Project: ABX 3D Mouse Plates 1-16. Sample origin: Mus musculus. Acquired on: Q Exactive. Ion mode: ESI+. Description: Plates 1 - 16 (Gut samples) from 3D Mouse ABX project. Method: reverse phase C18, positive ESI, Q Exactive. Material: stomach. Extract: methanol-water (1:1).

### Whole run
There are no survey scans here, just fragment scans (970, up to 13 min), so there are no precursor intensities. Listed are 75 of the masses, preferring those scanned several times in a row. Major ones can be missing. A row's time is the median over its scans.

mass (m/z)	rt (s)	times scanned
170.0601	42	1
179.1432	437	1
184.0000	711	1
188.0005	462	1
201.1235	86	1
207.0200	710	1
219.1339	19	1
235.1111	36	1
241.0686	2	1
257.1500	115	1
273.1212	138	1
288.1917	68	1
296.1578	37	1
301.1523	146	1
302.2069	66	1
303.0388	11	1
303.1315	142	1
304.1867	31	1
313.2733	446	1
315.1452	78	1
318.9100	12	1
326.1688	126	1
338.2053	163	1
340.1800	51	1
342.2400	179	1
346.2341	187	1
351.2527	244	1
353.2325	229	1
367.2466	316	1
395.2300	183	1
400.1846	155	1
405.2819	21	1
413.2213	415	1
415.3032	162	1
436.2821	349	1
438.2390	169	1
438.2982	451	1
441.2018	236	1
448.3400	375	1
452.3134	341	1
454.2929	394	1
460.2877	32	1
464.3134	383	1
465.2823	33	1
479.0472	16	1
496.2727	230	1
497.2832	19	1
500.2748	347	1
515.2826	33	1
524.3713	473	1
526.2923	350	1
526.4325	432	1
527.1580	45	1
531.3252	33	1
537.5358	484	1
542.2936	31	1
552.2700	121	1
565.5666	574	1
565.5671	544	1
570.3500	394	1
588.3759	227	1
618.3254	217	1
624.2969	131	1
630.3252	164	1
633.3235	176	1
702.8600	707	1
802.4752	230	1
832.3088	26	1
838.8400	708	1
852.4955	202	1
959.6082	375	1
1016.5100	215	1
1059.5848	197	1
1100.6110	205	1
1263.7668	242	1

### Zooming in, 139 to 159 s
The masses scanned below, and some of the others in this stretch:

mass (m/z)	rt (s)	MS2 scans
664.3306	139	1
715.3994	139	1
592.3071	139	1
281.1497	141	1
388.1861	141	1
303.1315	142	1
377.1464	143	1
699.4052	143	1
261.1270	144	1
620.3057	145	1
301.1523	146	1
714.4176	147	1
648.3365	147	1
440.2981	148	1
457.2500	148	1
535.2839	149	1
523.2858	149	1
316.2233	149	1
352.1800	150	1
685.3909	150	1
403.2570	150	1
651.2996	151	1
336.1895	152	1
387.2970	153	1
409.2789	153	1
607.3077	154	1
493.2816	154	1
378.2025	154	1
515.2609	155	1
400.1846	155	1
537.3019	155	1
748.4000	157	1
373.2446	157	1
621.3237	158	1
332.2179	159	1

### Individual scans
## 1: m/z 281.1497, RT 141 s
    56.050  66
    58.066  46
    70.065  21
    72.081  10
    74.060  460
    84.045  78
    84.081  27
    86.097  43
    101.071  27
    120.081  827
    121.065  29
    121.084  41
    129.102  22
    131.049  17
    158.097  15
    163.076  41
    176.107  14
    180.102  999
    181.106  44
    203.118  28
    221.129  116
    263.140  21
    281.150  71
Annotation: Level 3: related to the [M+H]+ ion of H-Thr-Phe-OH, CC(O)C(N)C(=O)NC(Cc1ccccc1)C(=O)O, with +CH2 (+14.0157 Da). That gives C14H20N2O4 ([M+H]+). Likely change: one more CH2 (methylated form or homolog). Treat the relationship as a lead only.
Peaks:
- 281.150 = precursor
- 263.140 = C14H19N2O3+ loss of H2O
- 221.129 = C12H17N2O2+ loss of C2H4O2
- 203.118 = C12H15N2O+ loss of C2H6O3
- 180.102 = C10H14NO2+
- 163.076 = C10H11O2+
- 158.097 = C11H12N+
- 131.049 = C9H7O+
- 129.102 = C6H13N2O+
- 120.081 = C8H10N+
- 101.071 = C4H9N2O+
- 86.097 = C5H12N+
- 84.081 = C5H10N+
- 84.045 = C4H6NO+
- 74.060 = C3H8NO+
- 72.081 = C4H10N+
- 70.065 = C4H8N+
- 58.066 = C3H8N+
- 56.050 = C3H6N+

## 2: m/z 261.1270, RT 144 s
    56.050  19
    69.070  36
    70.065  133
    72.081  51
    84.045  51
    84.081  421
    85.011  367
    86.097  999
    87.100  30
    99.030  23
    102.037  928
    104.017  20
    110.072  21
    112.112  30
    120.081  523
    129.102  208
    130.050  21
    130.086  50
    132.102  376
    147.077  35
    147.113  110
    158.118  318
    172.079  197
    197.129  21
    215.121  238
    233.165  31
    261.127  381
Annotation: Likely formula C11H20N2O3S ([M+H]+, ion C11H21N2O3S+). Estimated probability 0.95.
Peaks:
- 261.127 = precursor
- 215.121 = C10H19N2OS+ loss of CH2O2
- 172.079 = C8H14NOS+ loss of C3H7NO2
- 158.118 = C8H16NO2+
- 147.113 = C6H15N2O2+
- 132.102 = C6H14NO2+
- 130.086 = C6H12NO2+
- 129.102 = C6H13N2O+
- 120.081 = C8H10N+
- 102.037 = C4H8NS+
- 86.097 = C5H12N+
- 85.011 = C4H5S+
- 84.081 = C5H10N+
- 84.045 = C4H6NO+
- 72.081 = C4H10N+
- 70.065 = C4H8N+

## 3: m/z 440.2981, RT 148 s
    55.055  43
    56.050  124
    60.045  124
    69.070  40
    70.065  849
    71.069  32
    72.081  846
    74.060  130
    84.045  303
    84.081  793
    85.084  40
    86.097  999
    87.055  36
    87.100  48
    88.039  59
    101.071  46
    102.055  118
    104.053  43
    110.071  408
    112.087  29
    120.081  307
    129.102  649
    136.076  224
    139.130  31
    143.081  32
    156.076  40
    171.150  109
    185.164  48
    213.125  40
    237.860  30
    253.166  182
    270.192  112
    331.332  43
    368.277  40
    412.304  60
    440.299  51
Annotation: Ion formula probably C20H38N7O4+. This ion alone may not settle the call. Estimated probability 0.59.
Peaks:
- 440.299 = precursor
- 412.304 = C19H38N7O3+ loss of CO
- 368.277 = C17H34N7O2+ loss of C3H4O2
- 270.192 = C12H24N5O2+
- 253.166 = C12H21N4O2+
- 171.150 = C9H19N2O+
- 136.076 = C8H10NO+
- 129.102 = C6H13N2O+
- 120.081 = C8H10N+
- 110.071 = C5H8N3+
- 102.055 = C4H8NO2+
- 101.071 = C4H9N2O+
- 88.039 = C3H6NO2+
- 86.097 = C5H12N+
- 84.081 = C5H10N+
- 84.045 = C4H6NO+
- 74.060 = C3H8NO+
- 72.081 = C4H10N+
- 70.065 = C4H8N+
- 60.045 = C2H6NO+
- 56.050 = C3H6N+
- 55.055 = C4H7+

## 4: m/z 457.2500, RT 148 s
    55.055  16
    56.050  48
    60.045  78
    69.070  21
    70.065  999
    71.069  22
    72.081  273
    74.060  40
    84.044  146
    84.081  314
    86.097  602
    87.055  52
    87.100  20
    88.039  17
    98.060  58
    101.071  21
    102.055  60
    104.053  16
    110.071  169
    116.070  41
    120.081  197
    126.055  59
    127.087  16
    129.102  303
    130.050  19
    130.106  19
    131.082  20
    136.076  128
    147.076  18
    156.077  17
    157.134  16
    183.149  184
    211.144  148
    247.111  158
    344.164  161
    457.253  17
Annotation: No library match. Candidate ion formulas, none certain: C17H37N4O10+, score 0.35. Small ions: 136.076 C8H10NO+, 129.102 C6H13N2O+, 126.055 C6H8NO2+, 120.081 C8H10N+, 110.071 C5H8N3+, 102.055 C4H8NO2+, 98.060 C5H8NO+, 87.055 C3H7N2O+, 86.097 C5H12N+, 84.081 C5H10N+, 84.044 C4H6NO+, 72.081 C4H10N+, 70.065 C4H8N+, 60.045 C2H6NO+.

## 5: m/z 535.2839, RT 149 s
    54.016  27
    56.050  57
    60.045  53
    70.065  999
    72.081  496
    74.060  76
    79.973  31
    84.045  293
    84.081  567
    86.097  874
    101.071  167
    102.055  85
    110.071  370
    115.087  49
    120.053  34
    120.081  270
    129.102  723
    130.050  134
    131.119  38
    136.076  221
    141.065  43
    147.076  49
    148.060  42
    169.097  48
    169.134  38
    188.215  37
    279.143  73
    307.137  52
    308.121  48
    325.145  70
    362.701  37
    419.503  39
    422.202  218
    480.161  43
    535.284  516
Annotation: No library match. No confident formula. Small ions: 136.076 C8H10NO+, 130.050 C5H8NO3+, 129.102 C6H13N2O+, 120.081 C8H10N+, 110.071 C5H8N3+, 102.055 C4H8NO2+, 101.071 C4H9N2O+, 86.097 C5H12N+, 84.081 C5H10N+, 84.045 C4H6NO+, 74.060 C3H8NO+, 72.081 C4H10N+, 70.065 C4H8N+, 60.045 C2H6NO+, 56.050 C3H6N+.

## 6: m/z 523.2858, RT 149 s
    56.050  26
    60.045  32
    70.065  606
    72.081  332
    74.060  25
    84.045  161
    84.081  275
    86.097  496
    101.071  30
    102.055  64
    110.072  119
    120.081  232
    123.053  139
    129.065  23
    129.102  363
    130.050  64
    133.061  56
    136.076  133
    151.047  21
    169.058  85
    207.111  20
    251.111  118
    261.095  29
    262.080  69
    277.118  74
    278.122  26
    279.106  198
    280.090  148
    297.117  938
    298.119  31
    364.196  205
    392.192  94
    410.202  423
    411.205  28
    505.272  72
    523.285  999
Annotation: Ion formula probably C22H40N6NaO7+. This ion alone may not settle the call. Estimated probability 0.60.
Peaks:
- 523.285 = precursor
- 410.202 = C16H29N5NaO6+
- 364.196 = C15H27N5NaO4+
- 279.106 = C10H16N4NaO4+
- 262.080 = C10H13N3NaO4+
- 251.111 = C9H16N4NaO3+
- 169.058 = C5H10N2NaO3+
- 136.076 = C8H10NO+
- 133.061 = C4H9N2O3+
- 130.050 = C5H8NO3+
- 129.102 = C6H13N2O+
- 123.053 = C4H8N2NaO+
- 120.081 = C8H10N+
- 110.072 = C5H8N3+
- 102.055 = C4H8NO2+
- 86.097 = C5H12N+
- 84.081 = C5H10N+
- 84.045 = C4H6NO+
- 72.081 = C4H10N+
- 70.065 = C4H8N+

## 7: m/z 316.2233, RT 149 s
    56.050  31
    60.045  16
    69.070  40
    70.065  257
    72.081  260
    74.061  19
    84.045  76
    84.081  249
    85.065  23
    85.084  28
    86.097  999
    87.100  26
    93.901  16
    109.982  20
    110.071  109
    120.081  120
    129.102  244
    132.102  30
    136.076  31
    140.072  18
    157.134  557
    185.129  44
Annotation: [M+H]+ of C15H29N3O4; a weak lead is Ala-Leu-Ile, CCC(C)C(NC(=O)C(CC(C)C)NC(=O)C(C)N)C(=O)O or something close to it. Estimated probability 0.51.
Peaks:
- 185.129 = C9H17N2O2+
- 157.134 = C8H17N2O+
- 129.102 = C6H13N2O+
- 120.081 = C8H10N+
- 110.071 = C5H8N3+
- 86.097 = C5H12N+
- 84.081 = C5H10N+
- 84.045 = C4H6NO+
- 72.081 = C4H10N+
- 70.065 = C4H8N+

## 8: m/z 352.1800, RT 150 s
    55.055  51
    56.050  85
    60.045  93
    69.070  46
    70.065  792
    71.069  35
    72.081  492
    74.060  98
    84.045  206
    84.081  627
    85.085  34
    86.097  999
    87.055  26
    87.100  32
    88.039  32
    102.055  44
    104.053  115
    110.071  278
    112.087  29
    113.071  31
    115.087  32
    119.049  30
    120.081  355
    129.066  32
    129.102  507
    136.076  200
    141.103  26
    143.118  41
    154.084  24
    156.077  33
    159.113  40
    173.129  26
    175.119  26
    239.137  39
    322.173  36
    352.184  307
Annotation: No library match. Candidate ion formulas, none certain: C16H26N5O2S+, score 0.77. Top candidate: [M+H]+ of C16H25N5O2S. Under C16H26N5O2S+: assigned product ions: 159.113 C7H15N2O2+, 143.118 C7H15N2O+, 136.076 C8H10NO+, 129.102 C6H13N2O+, 120.081 C8H10N+, 110.071 C5H8N3+, 104.053 C4H10NS+, 102.055 C4H8NO2+, 86.097 C5H12N+, 84.081 C5H10N+, 84.045 C4H6NO+, 74.060 C3H8NO+, 72.081 C4H10N+, 70.065 C4H8N+, 69.070 C5H9+, 60.045 C2H6NO+, 56.050 C3H6N+, 55.055 C4H7+.

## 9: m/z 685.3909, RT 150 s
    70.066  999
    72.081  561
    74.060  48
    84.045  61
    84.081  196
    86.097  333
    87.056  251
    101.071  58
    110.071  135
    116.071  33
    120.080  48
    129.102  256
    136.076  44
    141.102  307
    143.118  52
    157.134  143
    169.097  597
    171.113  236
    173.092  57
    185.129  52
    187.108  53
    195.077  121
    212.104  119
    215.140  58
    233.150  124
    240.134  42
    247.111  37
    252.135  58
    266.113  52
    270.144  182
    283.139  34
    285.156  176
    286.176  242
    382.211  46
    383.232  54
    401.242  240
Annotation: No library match. No confident formula. Small ions: 173.092 C7H13N2O3+, 169.097 C8H13N2O2+, 157.134 C8H17N2O+, 143.118 C7H15N2O+, 141.102 C7H13N2O+, 129.102 C6H13N2O+, 110.071 C5H8N3+, 101.071 C4H9N2O+, 87.056 C3H7N2O+, 86.097 C5H12N+, 84.081 C5H10N+, 84.045 C4H6NO+, 72.081 C4H10N+, 70.066 C4H8N+.

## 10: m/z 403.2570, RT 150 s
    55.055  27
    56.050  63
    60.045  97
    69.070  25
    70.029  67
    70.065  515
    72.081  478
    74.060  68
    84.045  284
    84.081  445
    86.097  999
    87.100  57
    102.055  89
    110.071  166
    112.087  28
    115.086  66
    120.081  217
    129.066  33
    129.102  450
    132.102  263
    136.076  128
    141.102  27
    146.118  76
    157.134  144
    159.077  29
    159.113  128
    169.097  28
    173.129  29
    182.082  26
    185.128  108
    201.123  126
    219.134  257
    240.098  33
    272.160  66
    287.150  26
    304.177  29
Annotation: Likely formula C18H34N4O6 ([M+H]+, ion C18H35N4O6+). Estimated probability 0.88.
Peaks:
- 272.160 = C12H22N3O4+
- 219.134 = C9H19N2O4+
- 201.123 = C9H17N2O3+
- 185.128 = C9H17N2O2+
- 159.113 = C7H15N2O2+
- 157.134 = C8H17N2O+
- 146.118 = C7H16NO2+
- 136.076 = C8H10NO+
- 132.102 = C6H14NO2+
- 129.102 = C6H13N2O+
- 120.081 = C8H10N+
- 115.086 = C5H11N2O+
- 110.071 = C5H8N3+
- 102.055 = C4H8NO2+
- 86.097 = C5H12N+
- 84.081 = C5H10N+
- 84.045 = C4H6NO+
- 74.060 = C3H8NO+
- 72.081 = C4H10N+
- 70.065 = C4H8N+
- 70.029 = C3H4NO+
- 60.045 = C2H6NO+
- 56.050 = C3H6N+

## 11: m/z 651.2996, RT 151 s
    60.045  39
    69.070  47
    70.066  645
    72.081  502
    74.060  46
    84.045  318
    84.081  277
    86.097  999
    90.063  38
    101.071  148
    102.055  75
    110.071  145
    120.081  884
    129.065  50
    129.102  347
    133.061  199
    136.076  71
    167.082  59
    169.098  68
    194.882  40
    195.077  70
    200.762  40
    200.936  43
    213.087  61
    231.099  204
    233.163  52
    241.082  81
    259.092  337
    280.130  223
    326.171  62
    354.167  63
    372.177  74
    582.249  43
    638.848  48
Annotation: Ion formula probably C29H43N6O11+. This ion alone may not settle the call. Estimated probability 0.51.
Peaks:
- 372.177 = C16H26N3O7+
- 354.167 = C16H24N3O6+
- 326.171 = C15H24N3O5+
- 280.130 = C13H18N3O4+
- 259.092 = C10H15N2O6+
- 241.082 = C10H13N2O5+
- 213.087 = C9H13N2O4+
- 195.077 = C9H11N2O3+
- 169.098 = C8H13N2O2+
- 167.082 = C8H11N2O2+
- 136.076 = C8H10NO+
- 133.061 = C4H9N2O3+
- 129.102 = C6H13N2O+
- 129.065 = C5H9N2O2+
- 120.081 = C8H10N+
- 110.071 = C5H8N3+
- 102.055 = C4H8NO2+
- 101.071 = C4H9N2O+
- 86.097 = C5H12N+
- 84.081 = C5H10N+
- 84.045 = C4H6NO+
- 74.060 = C3H8NO+
- 72.081 = C4H10N+
- 70.066 = C4H8N+
- 69.070 = C5H9+

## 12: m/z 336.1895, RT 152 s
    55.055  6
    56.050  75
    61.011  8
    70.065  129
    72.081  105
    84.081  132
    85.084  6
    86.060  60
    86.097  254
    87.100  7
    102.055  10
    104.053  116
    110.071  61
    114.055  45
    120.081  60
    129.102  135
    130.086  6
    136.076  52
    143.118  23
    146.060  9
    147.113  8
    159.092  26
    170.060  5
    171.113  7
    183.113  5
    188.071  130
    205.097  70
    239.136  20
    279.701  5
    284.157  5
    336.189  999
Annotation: Likely formula C15H27N3O4 ([M+Na]+, ion C15H27N3NaO4+). Estimated probability 0.93. Class: Carboxylic acids and derivatives. This ion alone may not settle the call.
Peaks:
- 336.189 = precursor
- 239.136 = C10H20N2NaO3+ loss of C5H7NO
- 159.092 = C10H11N2+
- 143.118 = C7H15N2O+
- 136.076 = C8H10NO+
- 129.102 = C6H13N2O+
- 120.081 = C8H10N+
- 114.055 = C5H8NO2+
- 110.071 = C5H8N3+
- 102.055 = C4H8NO2+
- 86.097 = C5H12N+
- 86.060 = C4H8NO+
- 84.081 = C5H10N+
- 72.081 = C4H10N+
- 70.065 = C4H8N+
- 56.050 = C3H6N+

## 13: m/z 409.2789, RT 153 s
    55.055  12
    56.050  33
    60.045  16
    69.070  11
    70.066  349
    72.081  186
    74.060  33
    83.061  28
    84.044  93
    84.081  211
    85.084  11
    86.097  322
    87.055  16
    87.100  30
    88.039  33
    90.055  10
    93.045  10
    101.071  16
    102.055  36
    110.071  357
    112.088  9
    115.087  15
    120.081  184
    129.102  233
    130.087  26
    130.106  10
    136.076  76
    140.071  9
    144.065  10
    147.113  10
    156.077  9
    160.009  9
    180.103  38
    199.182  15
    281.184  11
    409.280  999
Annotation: Likely formula C19H38N4O4 ([M+Na]+, ion C19H38N4NaO4+). Estimated probability 0.91. Class: Polypeptides. This ion alone may not settle the call.
Peaks:
- 409.280 = precursor
- 180.103 = C10H14NO2+
- 136.076 = C8H10NO+
- 130.087 = C6H12NO2+
- 129.102 = C6H13N2O+
- 120.081 = C8H10N+
- 115.087 = C5H11N2O+
- 110.071 = C5H8N3+
- 102.055 = C4H8NO2+
- 101.071 = C4H9N2O+
- 88.039 = C3H6NO2+
- 87.055 = C3H7N2O+
- 86.097 = C5H12N+
- 84.081 = C5H10N+
- 84.044 = C4H6NO+
- 83.061 = C4H7N2+
- 74.060 = C3H8NO+
- 72.081 = C4H10N+
- 70.066 = C4H8N+
- 60.045 = C2H6NO+
- 56.050 = C3H6N+

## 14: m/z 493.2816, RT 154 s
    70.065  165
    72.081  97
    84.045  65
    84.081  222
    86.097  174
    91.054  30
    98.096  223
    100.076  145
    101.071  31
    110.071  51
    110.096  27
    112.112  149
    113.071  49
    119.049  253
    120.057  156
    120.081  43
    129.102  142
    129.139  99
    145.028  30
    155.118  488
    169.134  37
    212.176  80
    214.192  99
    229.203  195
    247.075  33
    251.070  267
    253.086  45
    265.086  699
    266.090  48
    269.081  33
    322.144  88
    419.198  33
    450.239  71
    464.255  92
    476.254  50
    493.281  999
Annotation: [M+H]+ of C28H36N4O4; a weak lead is O=C1C2c3cc(ccc3OC2c2ccc(O)cc2)C2CC(O)=NCCCN1CCCCNCCCN2 or something close to it. Estimated probability 0.51.
Peaks:
- 493.281 = precursor
- 476.254 = C28H34N3O4+ loss of NH3
- 464.255 = C27H34N3O4+ loss of CH3N
- 450.239 = C26H32N3O4+ loss of C2H5N
- 419.198 = C25H27N2O4+ loss of C3H10N2
- 322.144 = C20H20NO3+
- 269.081 = C16H13O4+
- 265.086 = C17H13O3+
- 253.086 = C16H13O3+
- 251.070 = C16H11O3+
- 247.075 = C17H11O2+
- 229.203 = C11H25N4O+
- 214.192 = C11H24N3O+
- 212.176 = C11H22N3O+
- 169.134 = C9H17N2O+
- 155.118 = C8H15N2O+
- 145.028 = C9H5O2+
- 129.139 = C7H17N2+
- 129.102 = C6H13N2O+
- 120.081 = C8H10N+
- 120.057 = C8H8O+•
- 119.049 = C8H7O+
- 113.071 = C5H9N2O+
- 112.112 = C7H14N+
- 110.071 = C5H8N3+
- 101.071 = C4H9N2O+
- 100.076 = C5H10NO+
- 98.096 = C6H12N+
- 91.054 = C7H7+
- 86.097 = C5H12N+
- 84.081 = C5H10N+
- 84.045 = C4H6NO+
- 72.081 = C4H10N+
- 70.065 = C4H8N+
Ranked candidates for C28H36N4O4 [M+H]+:
- O=C1C2c3cc(ccc3OC2c2ccc(O)cc2)C2CC(O)=NCCCN1CCCCNCCCN2 37%
- O=C1CC2NCCCNCCCCN(CCCN1)C(=O)C=Cc1ccc(O)c(c1)Oc1ccc2cc1 6%
- O=C1CC2NCCCCNCCCN(CCCN1)C(=O)C1c3cc2ccc3OC1c1ccc(O)cc1 4%
- O=C1CC2NCCCNCCCCN(CCCN1)C(=O)C1c3c(cccc32)OC1c1ccc(O)cc1 4%
- something else 49%

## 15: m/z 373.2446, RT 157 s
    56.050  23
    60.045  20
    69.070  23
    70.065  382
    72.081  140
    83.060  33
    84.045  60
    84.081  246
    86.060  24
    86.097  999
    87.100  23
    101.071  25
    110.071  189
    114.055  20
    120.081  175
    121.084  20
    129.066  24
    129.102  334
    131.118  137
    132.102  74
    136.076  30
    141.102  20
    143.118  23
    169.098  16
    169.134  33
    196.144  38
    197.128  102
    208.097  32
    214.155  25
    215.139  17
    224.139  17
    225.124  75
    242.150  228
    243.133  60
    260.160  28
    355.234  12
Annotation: [M+H]+ of C17H32N4O5; a weak lead is Gln-Leu-Ile, CCC(C)C(NC(=O)C(CC(C)C)NC(=O)C(N)CCC(N)=O)C(=O)O or something close to it. Estimated probability 0.51.
Peaks:
- 243.133 = C11H19N2O4+
- 242.150 = C11H20N3O3+
- 225.124 = C11H17N2O3+
- 197.128 = C10H17N2O2+
- 132.102 = C6H14NO2+
- 131.118 = C6H15N2O+
- 129.102 = C6H13N2O+
- 120.081 = C8H10N+
- 110.071 = C5H8N3+
- 86.097 = C5H12N+
- 84.081 = C5H10N+
- 84.045 = C4H6NO+
- 72.081 = C4H10N+
- 70.065 = C4H8N+

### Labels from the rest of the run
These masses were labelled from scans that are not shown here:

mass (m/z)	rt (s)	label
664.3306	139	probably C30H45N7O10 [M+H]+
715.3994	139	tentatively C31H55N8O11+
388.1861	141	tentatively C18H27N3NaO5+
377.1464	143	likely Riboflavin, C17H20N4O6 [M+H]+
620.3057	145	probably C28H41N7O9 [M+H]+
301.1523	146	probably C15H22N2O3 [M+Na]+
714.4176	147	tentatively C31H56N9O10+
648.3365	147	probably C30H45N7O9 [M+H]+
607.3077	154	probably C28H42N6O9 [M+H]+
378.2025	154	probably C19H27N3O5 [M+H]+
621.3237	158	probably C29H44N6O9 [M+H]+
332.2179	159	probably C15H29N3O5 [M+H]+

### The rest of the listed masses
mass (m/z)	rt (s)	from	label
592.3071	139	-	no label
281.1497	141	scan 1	probably C14H20N2O4 [M+H]+
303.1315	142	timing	probably [M+Na]+ of the molecule that gives 281.1497 (C14H20N2O4)
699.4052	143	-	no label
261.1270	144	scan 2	probably C11H20N2O3S [M+H]+
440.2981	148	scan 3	tentatively C20H38N7O4+
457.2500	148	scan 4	no label
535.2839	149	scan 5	no label
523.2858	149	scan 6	tentatively C22H40N6NaO7+
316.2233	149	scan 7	tentatively Ala-Leu-Ile or an isomer, C15H29N3O4 [M+H]+
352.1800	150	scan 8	no label
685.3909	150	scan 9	no label
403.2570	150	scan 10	probably C18H34N4O6 [M+H]+
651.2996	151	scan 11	tentatively C29H43N6O11+
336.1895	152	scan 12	probably C15H27N3O4 [M+Na]+
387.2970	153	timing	probably [M+H]+ of the molecule that gives 409.2789 (C19H38N4O4)
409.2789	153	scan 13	probably C19H38N4O4 [M+Na]+
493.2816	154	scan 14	tentatively O=C1C2c3cc(ccc3OC2c2ccc(O)cc2)C2CC(O)=NCCCN1CCCCNCCCN2 or an isomer, C28H36N4O4 [M+H]+
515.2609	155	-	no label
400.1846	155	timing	probably [M+Na]+ of the molecule that gives 378.2025 (C19H27N3O5)
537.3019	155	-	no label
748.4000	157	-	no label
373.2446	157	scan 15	tentatively Gln-Leu-Ile or an isomer, C17H32N4O5 [M+H]+

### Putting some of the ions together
- At 141 s, 2 masses probably come from one molecule, C14H20N2O4: 281.1497 [M+H]+ and 303.1315 [M+Na]+.
- At 153 s, 2 masses probably come from one molecule, C19H38N4O4: 409.2789 [M+Na]+ and 387.2970 [M+H]+.
- At 154 s, 2 masses probably come from one molecule, C19H27N3O5: 378.2025 [M+H]+ and 400.1846 [M+Na]+.